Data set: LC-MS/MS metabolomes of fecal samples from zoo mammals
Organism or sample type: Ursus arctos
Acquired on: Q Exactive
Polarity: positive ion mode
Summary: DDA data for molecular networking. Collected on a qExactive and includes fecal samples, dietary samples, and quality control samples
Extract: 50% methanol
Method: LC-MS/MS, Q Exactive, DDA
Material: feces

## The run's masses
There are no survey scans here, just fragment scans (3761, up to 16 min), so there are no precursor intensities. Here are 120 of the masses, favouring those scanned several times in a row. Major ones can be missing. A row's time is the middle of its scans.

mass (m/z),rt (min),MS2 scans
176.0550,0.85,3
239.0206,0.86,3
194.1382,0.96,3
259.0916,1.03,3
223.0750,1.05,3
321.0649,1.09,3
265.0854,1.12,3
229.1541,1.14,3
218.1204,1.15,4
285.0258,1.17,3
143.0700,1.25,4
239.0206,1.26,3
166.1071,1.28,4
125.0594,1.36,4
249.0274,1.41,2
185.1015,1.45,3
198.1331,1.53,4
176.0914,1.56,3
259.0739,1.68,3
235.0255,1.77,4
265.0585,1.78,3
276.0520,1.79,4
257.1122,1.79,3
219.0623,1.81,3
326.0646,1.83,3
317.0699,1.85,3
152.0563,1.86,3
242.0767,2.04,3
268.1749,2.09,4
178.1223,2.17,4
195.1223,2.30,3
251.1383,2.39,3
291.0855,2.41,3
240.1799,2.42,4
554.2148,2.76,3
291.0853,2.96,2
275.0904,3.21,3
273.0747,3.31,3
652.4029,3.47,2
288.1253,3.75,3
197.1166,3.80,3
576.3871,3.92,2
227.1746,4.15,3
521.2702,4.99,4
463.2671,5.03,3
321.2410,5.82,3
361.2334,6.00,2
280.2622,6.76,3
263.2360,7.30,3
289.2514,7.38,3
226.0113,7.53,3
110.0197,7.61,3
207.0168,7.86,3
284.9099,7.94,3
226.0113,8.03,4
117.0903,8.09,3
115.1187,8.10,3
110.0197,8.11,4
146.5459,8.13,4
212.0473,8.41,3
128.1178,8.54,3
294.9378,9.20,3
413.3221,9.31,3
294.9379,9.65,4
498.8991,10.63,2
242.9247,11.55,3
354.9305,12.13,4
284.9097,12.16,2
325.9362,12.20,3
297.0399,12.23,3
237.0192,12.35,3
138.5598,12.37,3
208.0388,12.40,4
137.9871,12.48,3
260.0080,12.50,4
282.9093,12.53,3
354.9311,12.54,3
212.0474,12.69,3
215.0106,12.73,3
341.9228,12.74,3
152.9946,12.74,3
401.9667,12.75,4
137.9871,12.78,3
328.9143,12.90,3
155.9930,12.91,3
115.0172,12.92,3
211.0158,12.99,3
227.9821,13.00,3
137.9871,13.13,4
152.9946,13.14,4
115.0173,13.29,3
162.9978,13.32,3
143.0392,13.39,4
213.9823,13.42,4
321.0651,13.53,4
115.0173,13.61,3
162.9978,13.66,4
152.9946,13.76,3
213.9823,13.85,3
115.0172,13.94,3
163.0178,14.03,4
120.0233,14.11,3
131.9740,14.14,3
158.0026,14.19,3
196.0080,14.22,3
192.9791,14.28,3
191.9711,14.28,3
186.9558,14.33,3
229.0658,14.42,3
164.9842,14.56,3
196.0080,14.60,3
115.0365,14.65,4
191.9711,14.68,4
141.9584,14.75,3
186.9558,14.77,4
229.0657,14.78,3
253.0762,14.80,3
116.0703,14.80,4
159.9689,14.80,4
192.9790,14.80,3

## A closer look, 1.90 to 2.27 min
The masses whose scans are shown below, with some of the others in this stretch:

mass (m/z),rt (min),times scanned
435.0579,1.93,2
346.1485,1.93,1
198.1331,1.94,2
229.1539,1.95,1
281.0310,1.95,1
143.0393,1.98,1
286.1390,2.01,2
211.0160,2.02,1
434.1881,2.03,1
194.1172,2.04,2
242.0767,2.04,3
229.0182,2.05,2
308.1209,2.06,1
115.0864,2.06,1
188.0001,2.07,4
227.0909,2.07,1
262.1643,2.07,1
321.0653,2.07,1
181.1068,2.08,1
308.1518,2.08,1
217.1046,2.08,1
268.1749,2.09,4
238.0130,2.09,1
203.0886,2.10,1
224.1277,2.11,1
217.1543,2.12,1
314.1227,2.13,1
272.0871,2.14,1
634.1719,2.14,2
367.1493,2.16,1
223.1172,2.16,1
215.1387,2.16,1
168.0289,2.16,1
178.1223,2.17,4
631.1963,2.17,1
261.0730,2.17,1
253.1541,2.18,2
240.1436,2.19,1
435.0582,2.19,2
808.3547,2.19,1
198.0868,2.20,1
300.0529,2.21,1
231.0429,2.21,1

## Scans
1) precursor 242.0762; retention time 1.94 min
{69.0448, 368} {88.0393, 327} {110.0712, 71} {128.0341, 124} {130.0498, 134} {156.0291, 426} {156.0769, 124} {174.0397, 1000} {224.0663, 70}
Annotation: Assigned product ions: 174.0397 C6H8NO5+, 156.0291 C6H6NO4+. Likely formula C9H11N3O5 ([M+H]+, ion C9H12N3O5+). Estimated probability 0.84. Likely class: Carboxylic acids and derivatives.

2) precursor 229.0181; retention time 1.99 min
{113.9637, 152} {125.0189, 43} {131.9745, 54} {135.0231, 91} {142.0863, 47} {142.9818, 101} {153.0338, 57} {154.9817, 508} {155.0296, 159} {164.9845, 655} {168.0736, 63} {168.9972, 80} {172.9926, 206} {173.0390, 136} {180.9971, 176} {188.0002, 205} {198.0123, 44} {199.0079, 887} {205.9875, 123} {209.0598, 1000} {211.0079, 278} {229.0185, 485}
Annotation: Reads as iron adduct ion (FeC5H17O4S+). This scan alone may not settle the call. Estimated probability 0.87.

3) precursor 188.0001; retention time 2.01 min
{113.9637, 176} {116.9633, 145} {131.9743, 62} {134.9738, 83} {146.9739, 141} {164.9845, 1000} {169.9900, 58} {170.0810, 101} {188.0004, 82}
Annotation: Reads as inorganic or metal-containing ion. Estimated probability 0.80.

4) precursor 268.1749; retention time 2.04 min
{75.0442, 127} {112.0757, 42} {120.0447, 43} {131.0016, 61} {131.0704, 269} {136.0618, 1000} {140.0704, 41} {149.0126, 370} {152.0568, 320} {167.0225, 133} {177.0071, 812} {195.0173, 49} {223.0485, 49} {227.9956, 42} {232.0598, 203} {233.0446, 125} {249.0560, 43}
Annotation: Low-mass fragments fit 136.0618 C5H6N5+, 75.0442 C3H7O2+. No confident formula. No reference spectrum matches.

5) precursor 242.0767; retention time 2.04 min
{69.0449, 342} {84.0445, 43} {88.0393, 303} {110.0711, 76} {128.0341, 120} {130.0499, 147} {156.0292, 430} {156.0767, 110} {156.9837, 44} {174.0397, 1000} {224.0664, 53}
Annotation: Precursor loses C3H2O3 to 156.0767. Assigned ions: 174.0397 C6H8NO5+, 156.0292 C6H6NO4+, 88.0393 C3H6NO2+, 69.0449 C3H5N2+. Likely formula C9H11N3O5 ([M+H]+, ion C9H12N3O5+). Estimated probability 0.84. Likely class: Carboxylic acids and derivatives.

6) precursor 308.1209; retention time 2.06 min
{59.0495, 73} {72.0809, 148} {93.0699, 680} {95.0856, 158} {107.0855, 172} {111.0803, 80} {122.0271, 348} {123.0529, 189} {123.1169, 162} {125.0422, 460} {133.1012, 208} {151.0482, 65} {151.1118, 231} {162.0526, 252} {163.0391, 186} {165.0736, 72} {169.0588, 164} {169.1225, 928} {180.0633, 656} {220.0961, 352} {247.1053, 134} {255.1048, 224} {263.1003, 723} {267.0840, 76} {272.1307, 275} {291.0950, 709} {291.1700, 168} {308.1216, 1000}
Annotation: Precursor loses NH3 to 291.0950, CH3NO to 263.1003. Ion formula probably C12H19N3NaO5+. Estimated probability 0.53.

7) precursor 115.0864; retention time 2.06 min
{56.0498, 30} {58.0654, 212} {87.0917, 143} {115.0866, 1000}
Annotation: Precursor loses CO to 87.0917. Tentatively 1,3-Dimethyl-2-imidazolidinone, CN1CCN(C)C1=O (C5H10N2O, [M+H]+). Estimated probability 0.68.
Ranked candidates for C5H10N2O [M+H]+:
1,3-Dimethyl-2-imidazolidinone, CN1CCN(C)C1=O 68%
1-methylpiperazin-2-one, CN1CCNCC1=O 7%
not listed 25%

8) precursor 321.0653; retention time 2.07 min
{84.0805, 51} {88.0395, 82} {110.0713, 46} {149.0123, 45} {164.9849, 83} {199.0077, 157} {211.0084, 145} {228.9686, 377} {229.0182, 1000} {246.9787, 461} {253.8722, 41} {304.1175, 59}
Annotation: Reads as iron adduct ion (FeC15H18N2ONa+). This scan alone may not settle the call. Estimated probability 0.70.

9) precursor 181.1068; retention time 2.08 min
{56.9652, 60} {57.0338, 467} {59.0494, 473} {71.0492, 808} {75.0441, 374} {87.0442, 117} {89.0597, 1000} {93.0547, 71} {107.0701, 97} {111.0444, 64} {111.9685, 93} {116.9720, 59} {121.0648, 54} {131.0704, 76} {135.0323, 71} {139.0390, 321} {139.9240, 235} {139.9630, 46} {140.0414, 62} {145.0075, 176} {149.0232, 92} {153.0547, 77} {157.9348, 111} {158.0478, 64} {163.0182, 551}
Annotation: Assigned ions: 89.0597 C4H9O2+, 71.0492 C4H7O+, 59.0494 C3H7O+. Likely formula C7H16O5 ([M+H]+, ion C7H17O5+). Estimated probability 0.97. Likely class: Glycerolipids.
Ranked candidates for C7H16O5 [M+H]+:
3-(2-hydroxy-3-methoxypropoxy)propane-1,2-diol, COCC(O)COCC(O)CO 16%
3-[(2S)-3-hydroxy-2-methoxypropoxy]propane-1,2-diol, COC(CO)COCC(O)CO 12%
COCC(CO)OC(CO)CO (in silico) 5%
2-(2-hydroxy-3-methoxypropoxy)propane-1,3-diol, COCC(O)COC(CO)CO 4%
not listed 63%

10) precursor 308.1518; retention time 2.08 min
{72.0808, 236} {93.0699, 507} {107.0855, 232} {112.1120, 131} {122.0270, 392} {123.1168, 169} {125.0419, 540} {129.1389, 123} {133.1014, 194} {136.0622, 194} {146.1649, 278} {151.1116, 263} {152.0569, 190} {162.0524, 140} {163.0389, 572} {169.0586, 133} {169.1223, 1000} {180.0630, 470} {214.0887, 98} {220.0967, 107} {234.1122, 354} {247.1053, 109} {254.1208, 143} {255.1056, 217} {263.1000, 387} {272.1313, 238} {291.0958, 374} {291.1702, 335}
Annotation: Precursor loses 2 H2O to 272.1313, 3 H2O to 254.1208. Low-mass fragments fit 169.1223 C10H17O2+, 151.1116 C10H15O+, 107.0855 C8H11+, 93.0699 C7H9+, 72.0808 C4H10N+. Ranked ion formulas (unconfirmed): C13H26NO5S+, score 0.19. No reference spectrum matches.

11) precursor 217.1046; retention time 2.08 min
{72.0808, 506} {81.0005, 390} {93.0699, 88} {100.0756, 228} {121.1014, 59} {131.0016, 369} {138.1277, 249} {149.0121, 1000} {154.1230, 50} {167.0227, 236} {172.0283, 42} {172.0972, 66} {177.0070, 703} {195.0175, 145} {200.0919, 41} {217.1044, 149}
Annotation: Low-mass fragments fit 172.0972 C8H14NO3+, 100.0756 C5H10NO+, 93.0699 C7H9+, 72.0808 C4H10N+. No confident formula. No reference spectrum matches.

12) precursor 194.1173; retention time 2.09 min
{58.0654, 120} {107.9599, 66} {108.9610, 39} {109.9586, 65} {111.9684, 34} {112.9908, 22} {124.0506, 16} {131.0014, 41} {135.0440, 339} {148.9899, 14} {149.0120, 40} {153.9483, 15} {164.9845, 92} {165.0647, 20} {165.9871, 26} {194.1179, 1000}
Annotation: Precursor loses C3H9N to 135.0440. Fragments: 135.0440 C8H7O2+, 58.0654 C3H8N+. Ion formula probably C11H16NO2+. Estimated probability 0.64.

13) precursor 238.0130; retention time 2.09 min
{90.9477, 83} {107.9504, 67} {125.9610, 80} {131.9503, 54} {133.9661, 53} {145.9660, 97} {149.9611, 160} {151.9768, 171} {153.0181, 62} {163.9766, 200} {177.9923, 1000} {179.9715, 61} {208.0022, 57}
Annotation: Reads as inorganic or metal-containing ion. Estimated probability 0.80.

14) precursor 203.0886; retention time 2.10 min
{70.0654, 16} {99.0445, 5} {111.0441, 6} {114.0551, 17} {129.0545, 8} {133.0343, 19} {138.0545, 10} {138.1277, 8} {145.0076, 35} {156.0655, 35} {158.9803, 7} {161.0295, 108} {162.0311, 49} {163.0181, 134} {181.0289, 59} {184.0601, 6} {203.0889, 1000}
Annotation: Low-mass fragments fit 156.0655 C7H10NO3+, 129.0545 C6H9O3+, 70.0654 C4H8N+. No confident formula. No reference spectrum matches.

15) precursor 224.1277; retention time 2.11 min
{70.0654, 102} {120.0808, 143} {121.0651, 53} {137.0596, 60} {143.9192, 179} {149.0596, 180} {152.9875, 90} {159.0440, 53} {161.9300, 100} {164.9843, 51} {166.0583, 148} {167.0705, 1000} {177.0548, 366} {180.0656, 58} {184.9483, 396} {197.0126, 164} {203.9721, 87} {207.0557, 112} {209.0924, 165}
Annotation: Ion formula probably C12H18NO3+. This scan alone may not settle the call. Much of the strong signal is not assigned to this ion.

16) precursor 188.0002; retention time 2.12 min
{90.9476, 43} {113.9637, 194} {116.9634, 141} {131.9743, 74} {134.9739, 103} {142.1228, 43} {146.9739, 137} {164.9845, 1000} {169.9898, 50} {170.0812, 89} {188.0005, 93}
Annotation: Reads as inorganic or metal-containing ion. Estimated probability 0.80.

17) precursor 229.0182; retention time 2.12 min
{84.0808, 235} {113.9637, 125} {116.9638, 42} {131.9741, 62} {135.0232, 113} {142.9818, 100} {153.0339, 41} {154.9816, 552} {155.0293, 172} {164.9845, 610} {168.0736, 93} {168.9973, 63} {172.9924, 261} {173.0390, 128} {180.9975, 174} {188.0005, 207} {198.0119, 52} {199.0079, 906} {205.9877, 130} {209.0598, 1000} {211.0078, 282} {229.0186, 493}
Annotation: Reads as iron adduct ion (FeC5H17O4S+). This scan alone may not settle the call. Estimated probability 0.87.

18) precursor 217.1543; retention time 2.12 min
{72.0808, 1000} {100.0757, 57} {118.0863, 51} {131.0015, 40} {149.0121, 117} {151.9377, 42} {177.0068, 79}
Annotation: Likely formula C10H20N2O3 ([M+H]+, ion C10H21N2O3+). Estimated probability 0.99. Likely class: Carboxylic acids and derivatives.

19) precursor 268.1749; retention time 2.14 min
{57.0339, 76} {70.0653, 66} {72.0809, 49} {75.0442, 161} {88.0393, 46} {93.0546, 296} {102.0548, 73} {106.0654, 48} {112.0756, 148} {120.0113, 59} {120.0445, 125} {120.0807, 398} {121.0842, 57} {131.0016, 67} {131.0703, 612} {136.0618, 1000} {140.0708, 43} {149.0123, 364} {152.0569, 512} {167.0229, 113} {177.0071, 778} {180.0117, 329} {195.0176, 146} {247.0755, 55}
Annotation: Low-mass fragments fit 136.0618 C5H6N5+, 120.0807 C8H10N+, 93.0546 C3H9O3+, 75.0442 C3H7O2+, 57.0339 C3H5O+. No confident formula. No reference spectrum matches.

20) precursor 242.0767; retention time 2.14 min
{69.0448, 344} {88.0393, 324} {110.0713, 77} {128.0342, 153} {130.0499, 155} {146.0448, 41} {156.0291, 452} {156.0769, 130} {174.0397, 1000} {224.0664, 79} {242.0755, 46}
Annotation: Precursor loses C3H2O3 to 156.0769. Likely formula C9H11N3O5 ([M+H]+, ion C9H12N3O5+). Estimated probability 0.85. Likely class: Carboxylic acids and derivatives.

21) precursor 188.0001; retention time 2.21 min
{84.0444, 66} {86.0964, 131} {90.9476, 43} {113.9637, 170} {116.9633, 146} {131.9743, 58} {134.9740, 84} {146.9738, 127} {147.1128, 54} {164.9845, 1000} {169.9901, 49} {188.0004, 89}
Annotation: Reads as inorganic or metal-containing ion. Estimated probability 0.80.

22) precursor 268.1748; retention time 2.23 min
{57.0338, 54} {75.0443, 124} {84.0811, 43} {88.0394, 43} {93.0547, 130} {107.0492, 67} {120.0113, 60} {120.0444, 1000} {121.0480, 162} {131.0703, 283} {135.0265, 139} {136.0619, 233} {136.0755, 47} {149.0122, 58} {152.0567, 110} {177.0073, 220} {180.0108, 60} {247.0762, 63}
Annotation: Ion formula probably C11H26NO6+. The call may need more than this one scan. Estimated probability 0.77.

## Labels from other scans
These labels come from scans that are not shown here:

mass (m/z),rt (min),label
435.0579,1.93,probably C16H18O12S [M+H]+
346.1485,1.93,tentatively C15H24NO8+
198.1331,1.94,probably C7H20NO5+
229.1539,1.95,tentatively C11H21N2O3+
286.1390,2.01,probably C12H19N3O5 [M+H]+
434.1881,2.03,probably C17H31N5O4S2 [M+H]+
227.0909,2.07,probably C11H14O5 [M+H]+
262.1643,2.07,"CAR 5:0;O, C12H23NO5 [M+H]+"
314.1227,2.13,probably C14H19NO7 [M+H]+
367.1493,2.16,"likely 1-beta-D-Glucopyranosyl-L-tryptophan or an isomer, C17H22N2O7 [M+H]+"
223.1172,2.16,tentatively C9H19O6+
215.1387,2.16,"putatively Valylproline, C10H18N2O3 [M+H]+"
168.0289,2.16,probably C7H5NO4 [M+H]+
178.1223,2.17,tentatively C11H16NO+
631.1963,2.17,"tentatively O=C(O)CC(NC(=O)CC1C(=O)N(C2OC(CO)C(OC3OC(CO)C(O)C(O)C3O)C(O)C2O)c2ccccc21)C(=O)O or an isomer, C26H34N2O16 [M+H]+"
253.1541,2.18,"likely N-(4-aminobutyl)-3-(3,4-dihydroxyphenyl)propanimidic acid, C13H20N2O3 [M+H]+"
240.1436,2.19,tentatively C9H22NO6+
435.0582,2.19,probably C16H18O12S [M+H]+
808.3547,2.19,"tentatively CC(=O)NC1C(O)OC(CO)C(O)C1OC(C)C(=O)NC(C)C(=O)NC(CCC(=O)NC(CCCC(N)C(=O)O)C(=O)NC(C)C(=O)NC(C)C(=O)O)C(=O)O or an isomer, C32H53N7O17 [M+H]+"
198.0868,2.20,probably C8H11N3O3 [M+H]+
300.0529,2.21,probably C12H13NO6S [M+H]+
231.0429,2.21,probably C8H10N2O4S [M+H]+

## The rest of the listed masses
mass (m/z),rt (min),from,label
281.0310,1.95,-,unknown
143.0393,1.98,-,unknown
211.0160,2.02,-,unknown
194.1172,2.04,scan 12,tentatively C11H16NO2+
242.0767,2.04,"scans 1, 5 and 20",probably C9H11N3O5 [M+H]+
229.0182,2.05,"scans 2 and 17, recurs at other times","probably an iron adduct ion (perhaps background, or a peak's tail)"
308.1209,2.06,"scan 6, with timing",probably [M+Na]+ of the molecule that gives 286.1390 (C12H19N3O5)
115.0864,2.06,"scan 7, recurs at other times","tentatively 1,3-Dimethyl-2-imidazolidinone, C5H10N2O [M+H]+ (perhaps background, or a peak's tail)"
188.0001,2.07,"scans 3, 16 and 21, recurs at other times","probably an inorganic or metal-containing ion (perhaps background, or a peak's tail)"
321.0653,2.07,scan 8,probably an iron adduct ion
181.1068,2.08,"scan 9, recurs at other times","probably C7H16O5 [M+H]+ (perhaps background, or a peak's tail)"
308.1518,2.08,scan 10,unknown
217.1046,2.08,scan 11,unknown
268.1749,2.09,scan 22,tentatively C11H26NO6+
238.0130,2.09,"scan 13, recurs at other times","probably an inorganic or metal-containing ion (perhaps background, or a peak's tail)"
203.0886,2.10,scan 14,unknown
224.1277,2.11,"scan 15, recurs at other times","tentatively C12H18NO3+ (the spectrum may be mixed) (perhaps background, or a peak's tail)"
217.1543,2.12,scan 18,probably C10H20N2O3 [M+H]+
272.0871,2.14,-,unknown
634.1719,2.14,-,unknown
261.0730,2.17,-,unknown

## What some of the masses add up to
- At 2.01 min, 2 masses probably come from one molecule, C12H19N3O5: 286.1390 [M+H]+ and 308.1209 [M+Na]+.